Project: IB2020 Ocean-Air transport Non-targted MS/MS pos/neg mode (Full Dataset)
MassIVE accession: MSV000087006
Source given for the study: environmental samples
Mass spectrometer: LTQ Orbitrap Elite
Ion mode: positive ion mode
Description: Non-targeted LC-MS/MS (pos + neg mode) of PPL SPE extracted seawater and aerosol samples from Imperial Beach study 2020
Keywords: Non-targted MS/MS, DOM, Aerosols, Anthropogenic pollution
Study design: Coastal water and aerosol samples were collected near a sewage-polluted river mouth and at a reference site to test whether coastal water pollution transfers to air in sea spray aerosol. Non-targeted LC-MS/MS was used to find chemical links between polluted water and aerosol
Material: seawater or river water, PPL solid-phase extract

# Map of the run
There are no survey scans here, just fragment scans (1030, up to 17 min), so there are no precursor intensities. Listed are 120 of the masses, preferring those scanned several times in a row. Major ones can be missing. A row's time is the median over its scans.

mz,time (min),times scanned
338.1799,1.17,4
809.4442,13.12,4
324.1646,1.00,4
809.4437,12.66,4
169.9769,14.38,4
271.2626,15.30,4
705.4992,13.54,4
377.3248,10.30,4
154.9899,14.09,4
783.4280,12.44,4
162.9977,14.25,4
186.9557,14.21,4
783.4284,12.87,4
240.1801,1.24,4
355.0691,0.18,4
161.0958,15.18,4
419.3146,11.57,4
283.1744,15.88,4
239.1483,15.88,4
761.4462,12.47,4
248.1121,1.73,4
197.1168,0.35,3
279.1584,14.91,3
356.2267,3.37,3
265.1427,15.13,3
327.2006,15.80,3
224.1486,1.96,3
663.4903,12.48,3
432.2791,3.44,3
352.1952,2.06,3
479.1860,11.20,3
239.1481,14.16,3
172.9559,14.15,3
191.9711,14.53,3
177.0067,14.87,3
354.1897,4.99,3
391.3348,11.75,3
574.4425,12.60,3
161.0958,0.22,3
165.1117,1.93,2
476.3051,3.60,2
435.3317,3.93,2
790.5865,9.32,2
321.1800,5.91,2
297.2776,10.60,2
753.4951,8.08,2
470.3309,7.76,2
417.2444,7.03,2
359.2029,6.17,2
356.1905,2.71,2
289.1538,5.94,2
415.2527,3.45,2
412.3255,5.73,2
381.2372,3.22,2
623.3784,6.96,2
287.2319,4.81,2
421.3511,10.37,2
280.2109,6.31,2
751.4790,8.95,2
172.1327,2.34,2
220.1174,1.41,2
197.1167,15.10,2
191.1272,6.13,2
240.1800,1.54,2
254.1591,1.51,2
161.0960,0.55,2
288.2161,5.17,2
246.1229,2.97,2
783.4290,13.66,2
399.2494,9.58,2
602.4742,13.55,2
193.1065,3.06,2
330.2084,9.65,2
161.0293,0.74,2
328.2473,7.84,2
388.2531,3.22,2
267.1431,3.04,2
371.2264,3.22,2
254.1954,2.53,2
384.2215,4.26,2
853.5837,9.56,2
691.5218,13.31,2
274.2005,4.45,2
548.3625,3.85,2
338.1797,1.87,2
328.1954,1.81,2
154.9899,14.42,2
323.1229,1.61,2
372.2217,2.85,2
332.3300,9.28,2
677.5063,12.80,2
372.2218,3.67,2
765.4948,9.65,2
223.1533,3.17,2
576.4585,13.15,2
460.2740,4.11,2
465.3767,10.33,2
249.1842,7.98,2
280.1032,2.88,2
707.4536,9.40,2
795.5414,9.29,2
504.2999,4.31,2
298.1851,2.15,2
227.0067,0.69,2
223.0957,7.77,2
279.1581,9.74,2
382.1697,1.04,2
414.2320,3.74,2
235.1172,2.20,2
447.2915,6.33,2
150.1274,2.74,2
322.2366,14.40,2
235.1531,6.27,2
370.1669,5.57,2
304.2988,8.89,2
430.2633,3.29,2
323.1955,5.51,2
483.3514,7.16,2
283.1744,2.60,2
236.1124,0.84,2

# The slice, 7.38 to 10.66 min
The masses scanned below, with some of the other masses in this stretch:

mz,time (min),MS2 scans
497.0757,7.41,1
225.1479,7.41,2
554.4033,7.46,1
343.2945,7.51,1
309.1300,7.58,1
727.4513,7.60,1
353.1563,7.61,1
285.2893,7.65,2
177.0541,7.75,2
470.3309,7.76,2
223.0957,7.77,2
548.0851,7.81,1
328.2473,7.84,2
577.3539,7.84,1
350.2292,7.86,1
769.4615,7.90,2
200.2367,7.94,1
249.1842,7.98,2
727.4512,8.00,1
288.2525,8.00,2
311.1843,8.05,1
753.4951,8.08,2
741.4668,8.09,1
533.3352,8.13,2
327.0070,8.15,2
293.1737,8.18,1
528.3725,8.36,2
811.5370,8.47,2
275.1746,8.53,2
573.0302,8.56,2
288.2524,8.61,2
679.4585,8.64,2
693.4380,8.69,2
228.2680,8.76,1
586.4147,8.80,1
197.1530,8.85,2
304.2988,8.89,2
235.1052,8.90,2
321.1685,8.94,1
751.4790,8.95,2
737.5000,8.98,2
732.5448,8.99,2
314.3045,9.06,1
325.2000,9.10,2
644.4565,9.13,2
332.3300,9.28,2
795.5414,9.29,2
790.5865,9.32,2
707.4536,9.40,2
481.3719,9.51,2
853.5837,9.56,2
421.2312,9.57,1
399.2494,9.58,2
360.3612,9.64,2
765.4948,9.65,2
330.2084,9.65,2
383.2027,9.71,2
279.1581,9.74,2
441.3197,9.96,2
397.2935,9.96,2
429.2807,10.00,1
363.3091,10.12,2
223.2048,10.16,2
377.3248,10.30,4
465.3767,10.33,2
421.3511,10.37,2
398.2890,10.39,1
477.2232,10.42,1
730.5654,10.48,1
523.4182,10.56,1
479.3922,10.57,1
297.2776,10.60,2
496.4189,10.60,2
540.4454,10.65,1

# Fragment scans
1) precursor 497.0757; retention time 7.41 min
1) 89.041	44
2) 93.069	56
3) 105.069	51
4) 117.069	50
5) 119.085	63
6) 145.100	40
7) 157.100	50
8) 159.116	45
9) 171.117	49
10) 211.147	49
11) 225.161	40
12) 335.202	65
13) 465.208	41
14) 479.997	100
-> Low-mass fragments fit 159.116 C12H15+, 157.100 C12H13+, 145.100 C11H13+, 119.085 C9H11+, 117.069 C9H9+, 105.069 C8H9+, 93.069 C7H9+.

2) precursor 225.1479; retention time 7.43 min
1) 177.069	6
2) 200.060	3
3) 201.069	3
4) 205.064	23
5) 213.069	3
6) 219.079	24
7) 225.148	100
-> The ion is C13H21O3+. A better scan would help confirm this.

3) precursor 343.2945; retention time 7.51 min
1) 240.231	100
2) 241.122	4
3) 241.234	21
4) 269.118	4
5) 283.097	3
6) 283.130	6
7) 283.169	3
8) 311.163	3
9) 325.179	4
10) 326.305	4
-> The ion is C19H39N2O3+. Likely class: Carboxylic acids and derivatives. A better scan would help confirm this.
Assigned peaks: 240.231: C15H30NO+ (C4H9NO2 lost)

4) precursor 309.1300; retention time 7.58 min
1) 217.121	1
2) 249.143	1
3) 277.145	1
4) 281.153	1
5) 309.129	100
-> Ion formula probably C14H22NaO6+. This ion alone may not settle the call.

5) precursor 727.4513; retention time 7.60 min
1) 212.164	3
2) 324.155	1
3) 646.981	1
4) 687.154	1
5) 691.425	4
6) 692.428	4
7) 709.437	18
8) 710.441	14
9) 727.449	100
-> Ion C41H63N2O9+, likely [M+H]+ of C41H62N2O9; structure open.

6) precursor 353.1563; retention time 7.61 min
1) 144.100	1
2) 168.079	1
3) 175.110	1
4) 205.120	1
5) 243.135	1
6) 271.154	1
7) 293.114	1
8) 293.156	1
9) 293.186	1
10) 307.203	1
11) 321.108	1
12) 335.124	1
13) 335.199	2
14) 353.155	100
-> Ion formula probably C16H26NaO7+. This ion alone may not settle the call.

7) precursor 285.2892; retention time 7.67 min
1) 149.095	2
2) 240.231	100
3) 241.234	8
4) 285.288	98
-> Ion C17H37N2O+, likely [M+H]+ of C17H36N2O; structure open.
Possible structures for C17H36N2O [M+H]+ (probability): N-[3-(Dimethylamino)propyl]dodecanamide, CCCCCCCCCCCC(=O)NCCCN(C)C, p=28% | N-[2-(dimethylamino)ethyl]tridecanamide, CCCCCCCCCCCCC(=O)NCCN(C)C, p=6% | N-[3-(ethylamino)propyl]dodecanamide, CCCCCCCCCCCC(=O)NCCCNCC, p=3% | something else, p=63%
Assigned peaks: 285.288: C17H37N2O+ precursor | 240.231: C15H30NO+ (C2H7N lost)

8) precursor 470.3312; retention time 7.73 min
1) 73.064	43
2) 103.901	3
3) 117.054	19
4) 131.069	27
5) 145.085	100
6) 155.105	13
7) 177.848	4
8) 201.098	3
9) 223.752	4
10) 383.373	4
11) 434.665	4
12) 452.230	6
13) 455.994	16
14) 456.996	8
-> Ion C22H48NO9+, likely [M+NH4]+ of C22H44O9; structure open.
Possible structures for C22H44O9 [M+NH4]+ (probability): CCOC(=O)CCOCCOCCOCCOCCOCCOCCOCC(C)CC, p=13% | CCCCCOCCOCCOCCOCCOCCOCCOCCC(=O)OCC, p=5% | something else, p=82%
Assigned peaks: 155.105: C9H15O2+ | 145.085: C7H13O3+ | 131.069: C6H11O3+ | 117.054: C5H9O3+ | 73.064: C4H9O+

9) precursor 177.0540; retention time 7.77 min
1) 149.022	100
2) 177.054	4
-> Tentatively Monoethyl phthalate, CCOC(=O)c1ccccc1C(=O)O (C10H10O4, [M+H-H2O]+).
Possible structures for C10H10O4 [M+H-H2O]+ (probability): Monoethyl phthalate, CCOC(=O)c1ccccc1C(=O)O, p=63% | something else, p=37%
Assigned peaks: 177.054: C10H9O3+ precursor | 149.022: C8H5O3+ (C2H4 lost)

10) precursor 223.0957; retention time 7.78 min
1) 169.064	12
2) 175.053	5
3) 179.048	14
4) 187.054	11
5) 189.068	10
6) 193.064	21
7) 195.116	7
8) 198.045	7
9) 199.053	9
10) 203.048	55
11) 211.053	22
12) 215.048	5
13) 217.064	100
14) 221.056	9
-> The ion is C12H15O4+. A better scan would help confirm this.

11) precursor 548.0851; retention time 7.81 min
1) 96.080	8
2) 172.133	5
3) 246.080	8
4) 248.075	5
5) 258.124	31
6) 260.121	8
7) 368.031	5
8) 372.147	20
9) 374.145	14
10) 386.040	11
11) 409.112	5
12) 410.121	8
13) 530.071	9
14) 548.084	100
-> Low-mass fragments fit 96.080 C6H10N+.

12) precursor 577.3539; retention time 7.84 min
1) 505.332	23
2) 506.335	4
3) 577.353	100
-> Tentatively CCCCCCCCOCCOCCOCCOCCOCCOCCOCCOCCOCCC(=O)O (C27H54O11, [M+Na]+). Likely class: Carboxylic acids and derivatives.
Possible structures for C27H54O11 [M+Na]+ (probability): CCCCCCCCOCCOCCOCCOCCOCCOCCOCCOCCOCCC(=O)O, p=51% | something else, p=49%
Assigned peaks: 577.353: C27H54NaO11+ precursor | 505.332: C24H50NaO9+ (C3H4O2 lost)

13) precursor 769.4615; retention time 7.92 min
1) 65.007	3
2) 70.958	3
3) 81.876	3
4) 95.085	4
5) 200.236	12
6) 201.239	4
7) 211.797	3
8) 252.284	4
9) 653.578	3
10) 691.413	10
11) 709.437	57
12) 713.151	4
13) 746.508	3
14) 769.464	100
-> Precursor loses C2H4O2 to 709.437, C6H6 to 691.413. Low-mass fragments fit 95.085 C7H11+.

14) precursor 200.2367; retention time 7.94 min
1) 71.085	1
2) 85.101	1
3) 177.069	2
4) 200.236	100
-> The ion is C13H30N+.

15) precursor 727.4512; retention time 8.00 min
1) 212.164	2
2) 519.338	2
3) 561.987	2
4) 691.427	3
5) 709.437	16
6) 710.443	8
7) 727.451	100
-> Ion C41H63N2O9+, likely [M+H]+ of C41H62N2O9; structure open.
Assigned peaks: 727.451: C41H63N2O9+ precursor | 709.437: C41H61N2O8+ (H2O lost) | 691.427: C41H59N2O7+ (2 H2O lost) | 212.164: C12H22NO2+

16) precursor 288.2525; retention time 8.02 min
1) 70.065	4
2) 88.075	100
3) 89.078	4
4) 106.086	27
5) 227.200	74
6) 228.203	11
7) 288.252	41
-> [M+H]+ of C16H33NO3; a weak lead is Lauryl diethanolamide, CCCCCCCCCCCC(=O)N(CCO)CCO or something close to it. Likely class: Fatty Acyls.
Assigned peaks: 288.252: C16H34NO3+ precursor | 227.200: C14H27O2+ (C2H7NO lost) | 106.086: C4H12NO2+ (C12H22O lost) | 88.075: C4H10NO+ | 70.065: C4H8N+

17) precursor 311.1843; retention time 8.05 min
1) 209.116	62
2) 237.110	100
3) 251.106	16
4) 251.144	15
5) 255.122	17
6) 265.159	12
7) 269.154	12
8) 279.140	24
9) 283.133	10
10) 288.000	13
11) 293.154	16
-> Ion formula probably C17H27O5+. A better scan would help confirm this.
Assigned peaks: 237.110: C13H17O4+ (C4H10O lost) | 209.116: C12H17O3+ (C5H10O2 lost)

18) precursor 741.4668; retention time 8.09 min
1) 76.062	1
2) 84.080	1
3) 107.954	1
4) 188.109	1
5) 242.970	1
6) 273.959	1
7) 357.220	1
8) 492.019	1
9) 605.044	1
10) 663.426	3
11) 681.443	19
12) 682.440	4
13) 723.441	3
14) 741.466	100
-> Ion formula probably C45H66NaO7+. A better scan would help confirm this.
Assigned peaks: 741.466: C45H66NaO7+ precursor | 681.443: C43H62NaO5+ (C2H4O2 lost) | 357.220: C26H29O+

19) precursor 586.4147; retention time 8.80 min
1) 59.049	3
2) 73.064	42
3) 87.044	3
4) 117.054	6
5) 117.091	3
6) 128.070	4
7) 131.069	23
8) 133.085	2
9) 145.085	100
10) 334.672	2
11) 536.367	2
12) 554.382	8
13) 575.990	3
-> Ion C28H60NO11+, likely [M+NH4]+ of C28H56O11; structure open.
Assigned peaks: 145.085: C7H13O3+ | 131.069: C6H11O3+ | 117.054: C5H9O3+ | 73.064: C4H9O+

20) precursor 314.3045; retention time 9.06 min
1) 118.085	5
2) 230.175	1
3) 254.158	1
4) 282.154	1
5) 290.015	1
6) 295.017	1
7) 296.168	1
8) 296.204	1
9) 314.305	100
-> Ion formula probably C19H40NO2+.

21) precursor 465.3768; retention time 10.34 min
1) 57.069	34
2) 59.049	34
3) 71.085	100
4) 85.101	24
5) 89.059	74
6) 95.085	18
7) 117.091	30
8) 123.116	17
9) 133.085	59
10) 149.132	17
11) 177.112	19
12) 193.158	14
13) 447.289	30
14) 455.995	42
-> Ion C25H53O7+, likely [M+H]+ of C25H52O7; structure open. Likely class: Organooxygen compounds. A better scan would help confirm this.
Possible structures for C25H52O7 [M+H]+ (probability): CCCCCCCCCCCCCOCCOCCOCCOCCOCCOCCO, p=16% | CCCCCCCCCCCC(C)OCCOCCOCCOCCOCCOCCO (in silico), p=8% | something else, p=76%
Assigned peaks: 193.158: C13H21O+ | 149.132: C11H17+ | 123.116: C9H15+ | 117.091: C6H13O2+ | 95.085: C7H11+ | 85.101: C6H13+ | 71.085: C5H11+ | 59.049: C3H7O+ | 57.069: C4H9+

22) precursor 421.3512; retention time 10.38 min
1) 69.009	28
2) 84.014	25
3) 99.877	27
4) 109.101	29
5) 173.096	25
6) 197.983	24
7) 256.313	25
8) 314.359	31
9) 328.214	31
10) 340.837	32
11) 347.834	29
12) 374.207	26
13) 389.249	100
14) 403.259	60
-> Ion formula probably C23H49O6+. A better scan would help confirm this.

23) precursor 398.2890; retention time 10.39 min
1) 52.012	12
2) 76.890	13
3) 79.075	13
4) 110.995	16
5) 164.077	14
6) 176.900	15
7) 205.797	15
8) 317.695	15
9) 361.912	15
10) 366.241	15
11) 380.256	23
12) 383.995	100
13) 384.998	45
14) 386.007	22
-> Ion formula probably C22H40NO5+. A better scan would help confirm this.

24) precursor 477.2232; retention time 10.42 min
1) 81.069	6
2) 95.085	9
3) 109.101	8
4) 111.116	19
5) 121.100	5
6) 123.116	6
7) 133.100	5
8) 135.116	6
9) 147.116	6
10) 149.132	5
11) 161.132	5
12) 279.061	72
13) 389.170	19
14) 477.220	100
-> Ion C27H34NaO6+, likely [M+Na]+ of C27H34O6; structure open. A better scan would help confirm this.
Possible structures for C27H34O6 [M+Na]+ (probability): CC(C)C(=O)OCC(C)(C)C(OC(=O)c1ccccc1C(=O)OCc1ccccc1)C(C)C, p=40% | CCCC(=O)OCC(C)(C)C(OC(=O)c1ccccc1C(=O)OCc1ccccc1)C(C)C, p=5% | CC(C)C(=O)OC(C)(C)CC(C)(C)COC(=O)c1ccccc1C(=O)OCc1ccccc1, p=4% | CCC(OC(=O)c1ccccc1C(=O)OCc1ccccc1)C(C)C(C)(C)OC(=O)C(C)C, p=3% | something else, p=48%
Assigned peaks: 477.220: C27H34NaO6+ precursor | 389.170: C23H26NaO4+ (C4H8O2 lost) | 279.061: C15H12NaO4+ (C12H22O2 lost) | 161.132: C12H17+ | 149.132: C11H17+ | 147.116: C11H15+ | 135.116: C10H15+ | 133.100: C10H13+ | 123.116: C9H15+ | 121.100: C9H13+ | 111.116: C8H15+ | 109.101: C8H13+ | 95.085: C7H11+ | 81.069: C6H9+

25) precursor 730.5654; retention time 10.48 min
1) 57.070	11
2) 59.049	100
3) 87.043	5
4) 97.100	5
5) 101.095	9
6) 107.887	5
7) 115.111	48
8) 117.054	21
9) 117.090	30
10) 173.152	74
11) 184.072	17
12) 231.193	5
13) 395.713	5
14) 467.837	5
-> Ion C37H80NO12+, likely [M+NH4]+ of C37H76O12; structure open. Likely class: Organooxygen compounds.
Possible structures for C37H76O12 [M+NH4]+ (probability): CCCCOCC(C)OCC(C)OCC(C)OCC(C)OCC(C)OCC(C)OCC(C)OCC(C)OCC(C)OCC(C)OCC(C)O, p=35% | CCCCOC(C)COC(C)COC(C)COC(C)COC(C)COC(C)COC(C)COC(C)COC(C)COC(C)COC(C)CO, p=20% | CCCCOCCCOCCCOCCCOCCCOCCCOCCCOCCCOCCCOCCCOCCCOCCCO, p=3% | something else, p=42%
Assigned peaks: 173.152: C10H21O2+ | 117.090: C6H13O2+ | 117.054: C5H9O3+ | 115.111: C7H15O+ | 101.095: C6H13O+ | 97.100: C7H13+ | 87.043: C4H7O2+ | 59.049: C3H7O+ | 57.070: C4H9+

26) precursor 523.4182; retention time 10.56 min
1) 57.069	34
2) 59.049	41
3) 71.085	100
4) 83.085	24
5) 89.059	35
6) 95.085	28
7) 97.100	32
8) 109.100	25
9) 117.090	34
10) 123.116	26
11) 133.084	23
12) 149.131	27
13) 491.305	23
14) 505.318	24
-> Ion C28H59O8+, likely [M+H]+ of C28H58O8; structure open. Likely class: Organooxygen compounds. A better scan would help confirm this.
Possible structures for C28H58O8 [M+H]+ (probability): CCCCCCCCCCCCCCOCCOCCOCCOCCOCCOCCOCCO, p=38% | something else, p=62%
Assigned peaks: 149.131: C11H17+ | 123.116: C9H15+ | 117.090: C6H13O2+ | 109.100: C8H13+ | 97.100: C7H13+ | 95.085: C7H11+ | 83.085: C6H11+ | 71.085: C5H11+ | 59.049: C3H7O+ | 57.069: C4H9+

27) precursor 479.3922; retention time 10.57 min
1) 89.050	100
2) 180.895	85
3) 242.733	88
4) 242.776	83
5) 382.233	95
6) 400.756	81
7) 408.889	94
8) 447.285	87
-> The ion is C26H55O7+. A better scan would help confirm this.

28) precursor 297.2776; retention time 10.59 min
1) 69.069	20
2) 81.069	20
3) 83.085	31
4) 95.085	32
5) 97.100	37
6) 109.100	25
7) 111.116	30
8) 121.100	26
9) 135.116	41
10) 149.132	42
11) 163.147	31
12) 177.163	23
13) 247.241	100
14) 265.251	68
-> Ion C19H37O2+, likely [M+H]+ of C19H36O2; structure open. Likely class: Fatty Acyls.
Assigned peaks: 265.251: C18H33O+ (CH4O lost) | 247.241: C18H31+ | 163.147: C12H19+ | 149.132: C11H17+ | 135.116: C10H15+ | 121.100: C9H13+ | 111.116: C8H15+ (C11H22O2 lost) | 109.100: C8H13+ (C11H24O2 lost) | 97.100: C7H13+ | 95.085: C7H11+ | 83.085: C6H11+ | 81.069: C6H9+ | 69.069: C5H9+

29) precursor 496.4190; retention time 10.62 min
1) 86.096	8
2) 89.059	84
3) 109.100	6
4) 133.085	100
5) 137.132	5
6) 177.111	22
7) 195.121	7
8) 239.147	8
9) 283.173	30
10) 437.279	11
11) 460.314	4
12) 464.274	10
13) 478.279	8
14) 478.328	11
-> Ion C26H58NO7+, likely [M+NH4]+ of C26H54O7; structure open.
Assigned peaks: 283.173: C12H27O7+ | 239.147: C10H23O6+ | 195.121: C8H19O5+ | 137.132: C10H17+ | 109.100: C8H13+

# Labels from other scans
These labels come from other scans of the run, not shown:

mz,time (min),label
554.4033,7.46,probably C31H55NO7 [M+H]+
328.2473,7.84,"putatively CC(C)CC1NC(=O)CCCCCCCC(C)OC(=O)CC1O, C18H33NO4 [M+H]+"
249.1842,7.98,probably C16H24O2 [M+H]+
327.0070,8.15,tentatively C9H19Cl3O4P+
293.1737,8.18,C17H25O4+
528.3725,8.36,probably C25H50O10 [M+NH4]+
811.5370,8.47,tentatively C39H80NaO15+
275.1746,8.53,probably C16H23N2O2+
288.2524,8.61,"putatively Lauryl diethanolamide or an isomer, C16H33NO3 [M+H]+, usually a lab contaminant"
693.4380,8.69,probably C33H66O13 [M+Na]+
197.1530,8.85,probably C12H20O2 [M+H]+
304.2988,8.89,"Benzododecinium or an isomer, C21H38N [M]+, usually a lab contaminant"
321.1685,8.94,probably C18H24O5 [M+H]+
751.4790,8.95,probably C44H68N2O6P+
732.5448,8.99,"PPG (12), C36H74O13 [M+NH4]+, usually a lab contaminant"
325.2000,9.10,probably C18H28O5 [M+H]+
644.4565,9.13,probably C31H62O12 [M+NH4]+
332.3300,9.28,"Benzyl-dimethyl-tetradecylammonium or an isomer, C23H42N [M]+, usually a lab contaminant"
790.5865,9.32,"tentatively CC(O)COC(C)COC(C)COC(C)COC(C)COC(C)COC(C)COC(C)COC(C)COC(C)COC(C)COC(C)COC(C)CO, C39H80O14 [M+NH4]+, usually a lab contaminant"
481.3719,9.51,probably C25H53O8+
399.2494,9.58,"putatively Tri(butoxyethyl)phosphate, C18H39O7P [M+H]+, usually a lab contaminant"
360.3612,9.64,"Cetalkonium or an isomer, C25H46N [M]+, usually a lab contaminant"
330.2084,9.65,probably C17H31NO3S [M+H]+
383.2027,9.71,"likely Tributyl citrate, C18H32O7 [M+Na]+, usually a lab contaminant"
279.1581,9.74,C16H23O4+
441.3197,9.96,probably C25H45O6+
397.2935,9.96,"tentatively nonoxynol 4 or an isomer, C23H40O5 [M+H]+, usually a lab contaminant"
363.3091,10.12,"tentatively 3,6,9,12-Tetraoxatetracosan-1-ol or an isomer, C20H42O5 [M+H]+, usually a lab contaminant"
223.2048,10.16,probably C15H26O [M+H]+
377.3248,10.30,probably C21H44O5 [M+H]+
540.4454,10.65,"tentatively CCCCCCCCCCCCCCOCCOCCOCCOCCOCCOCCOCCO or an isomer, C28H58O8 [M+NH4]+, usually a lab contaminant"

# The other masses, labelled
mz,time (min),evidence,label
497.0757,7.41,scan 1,unknown
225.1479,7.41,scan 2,probably C13H21O3+
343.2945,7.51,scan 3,probably C19H39N2O3+
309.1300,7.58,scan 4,tentatively C14H22NaO6+
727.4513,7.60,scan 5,probably C41H62N2O9 [M+H]+
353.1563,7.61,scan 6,tentatively C16H26NaO7+
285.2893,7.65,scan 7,probably C17H36N2O [M+H]+
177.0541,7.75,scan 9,"tentatively Monoethyl phthalate, C10H10O4 [M+H-H2O]+, usually a lab contaminant"
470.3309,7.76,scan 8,probably C22H44O9 [M+NH4]+
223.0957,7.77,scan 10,probably C12H15O4+
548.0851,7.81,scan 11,unknown
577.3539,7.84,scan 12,"tentatively CCCCCCCCOCCOCCOCCOCCOCCOCCOCCOCCOCCC(=O)O, C27H54O11 [M+Na]+, usually a lab contaminant"
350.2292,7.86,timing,probably [M+Na]+ of the molecule that gives 328.2473 (putatively CC(C)CC1NC(=O)CCCCCCCC(C)OC(=O)CC1O)
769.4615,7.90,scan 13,unknown
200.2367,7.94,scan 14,probably C13H30N+
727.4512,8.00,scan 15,probably C41H62N2O9 [M+H]+
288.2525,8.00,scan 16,"tentatively Lauryl diethanolamide or an isomer, C16H33NO3 [M+H]+, usually a lab contaminant"
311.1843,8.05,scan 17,tentatively C17H27O5+
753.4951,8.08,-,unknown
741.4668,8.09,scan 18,tentatively C45H66NaO7+
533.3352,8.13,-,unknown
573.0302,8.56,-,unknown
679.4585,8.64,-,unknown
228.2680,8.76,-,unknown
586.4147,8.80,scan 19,probably C28H56O11 [M+NH4]+
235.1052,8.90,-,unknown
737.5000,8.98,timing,"probably [M+Na]+ of the molecule that gives 732.5448 (PPG (12)), usually a lab contaminant"
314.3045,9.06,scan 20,tentatively C19H40NO2+
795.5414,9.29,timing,"probably [M+Na]+ of the molecule that gives 790.5865 (C39H80O14), usually a lab contaminant"
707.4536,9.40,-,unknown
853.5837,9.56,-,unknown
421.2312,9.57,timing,"probably [M+Na]+ of the molecule that gives 399.2494 (putatively Tri(butoxyethyl)phosphate), usually a lab contaminant"
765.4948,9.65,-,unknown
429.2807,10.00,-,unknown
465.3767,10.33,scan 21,probably C25H52O7 [M+H]+
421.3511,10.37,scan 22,tentatively C23H49O6+
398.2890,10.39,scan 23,tentatively C22H40NO5+
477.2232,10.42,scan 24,probably C27H34O6 [M+Na]+
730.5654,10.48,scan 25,probably C37H76O12 [M+NH4]+
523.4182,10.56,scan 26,probably C28H58O8 [M+H]+
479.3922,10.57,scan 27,probably C26H55O7+
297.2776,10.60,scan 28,probably C19H36O2 [M+H]+
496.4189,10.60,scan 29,probably C26H54O7 [M+NH4]+

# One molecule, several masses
- At 7.84 min, 2 masses probably come from one molecule, putatively CC(C)CC1NC(=O)CCCCCCCC(C)OC(=O)CC1O (C18H33NO4): 328.2473 [M+H]+ and 350.2292 [M+Na]+.
- At 8.99 min, 2 masses probably come from one molecule, PPG (12) (C36H74O13), usually a lab contaminant: 732.5448 [M+NH4]+ and 737.5000 [M+Na]+.
- At 9.32 min, 2 masses probably come from one molecule, tentatively CC(O)COC(C)COC(C)COC(C)COC(C)COC(C)COC(C)COC(C)COC(C)COC(C)COC(C)COC(C)COC(C)CO (C39H80O14), usually a lab contaminant: 790.5865 [M+NH4]+ and 795.5414 [M+Na]+.
- At 9.58 min, 2 masses probably come from one molecule, putatively Tri(butoxyethyl)phosphate (C18H39O7P), usually a lab contaminant: 399.2494 [M+H]+ and 421.2312 [M+Na]+.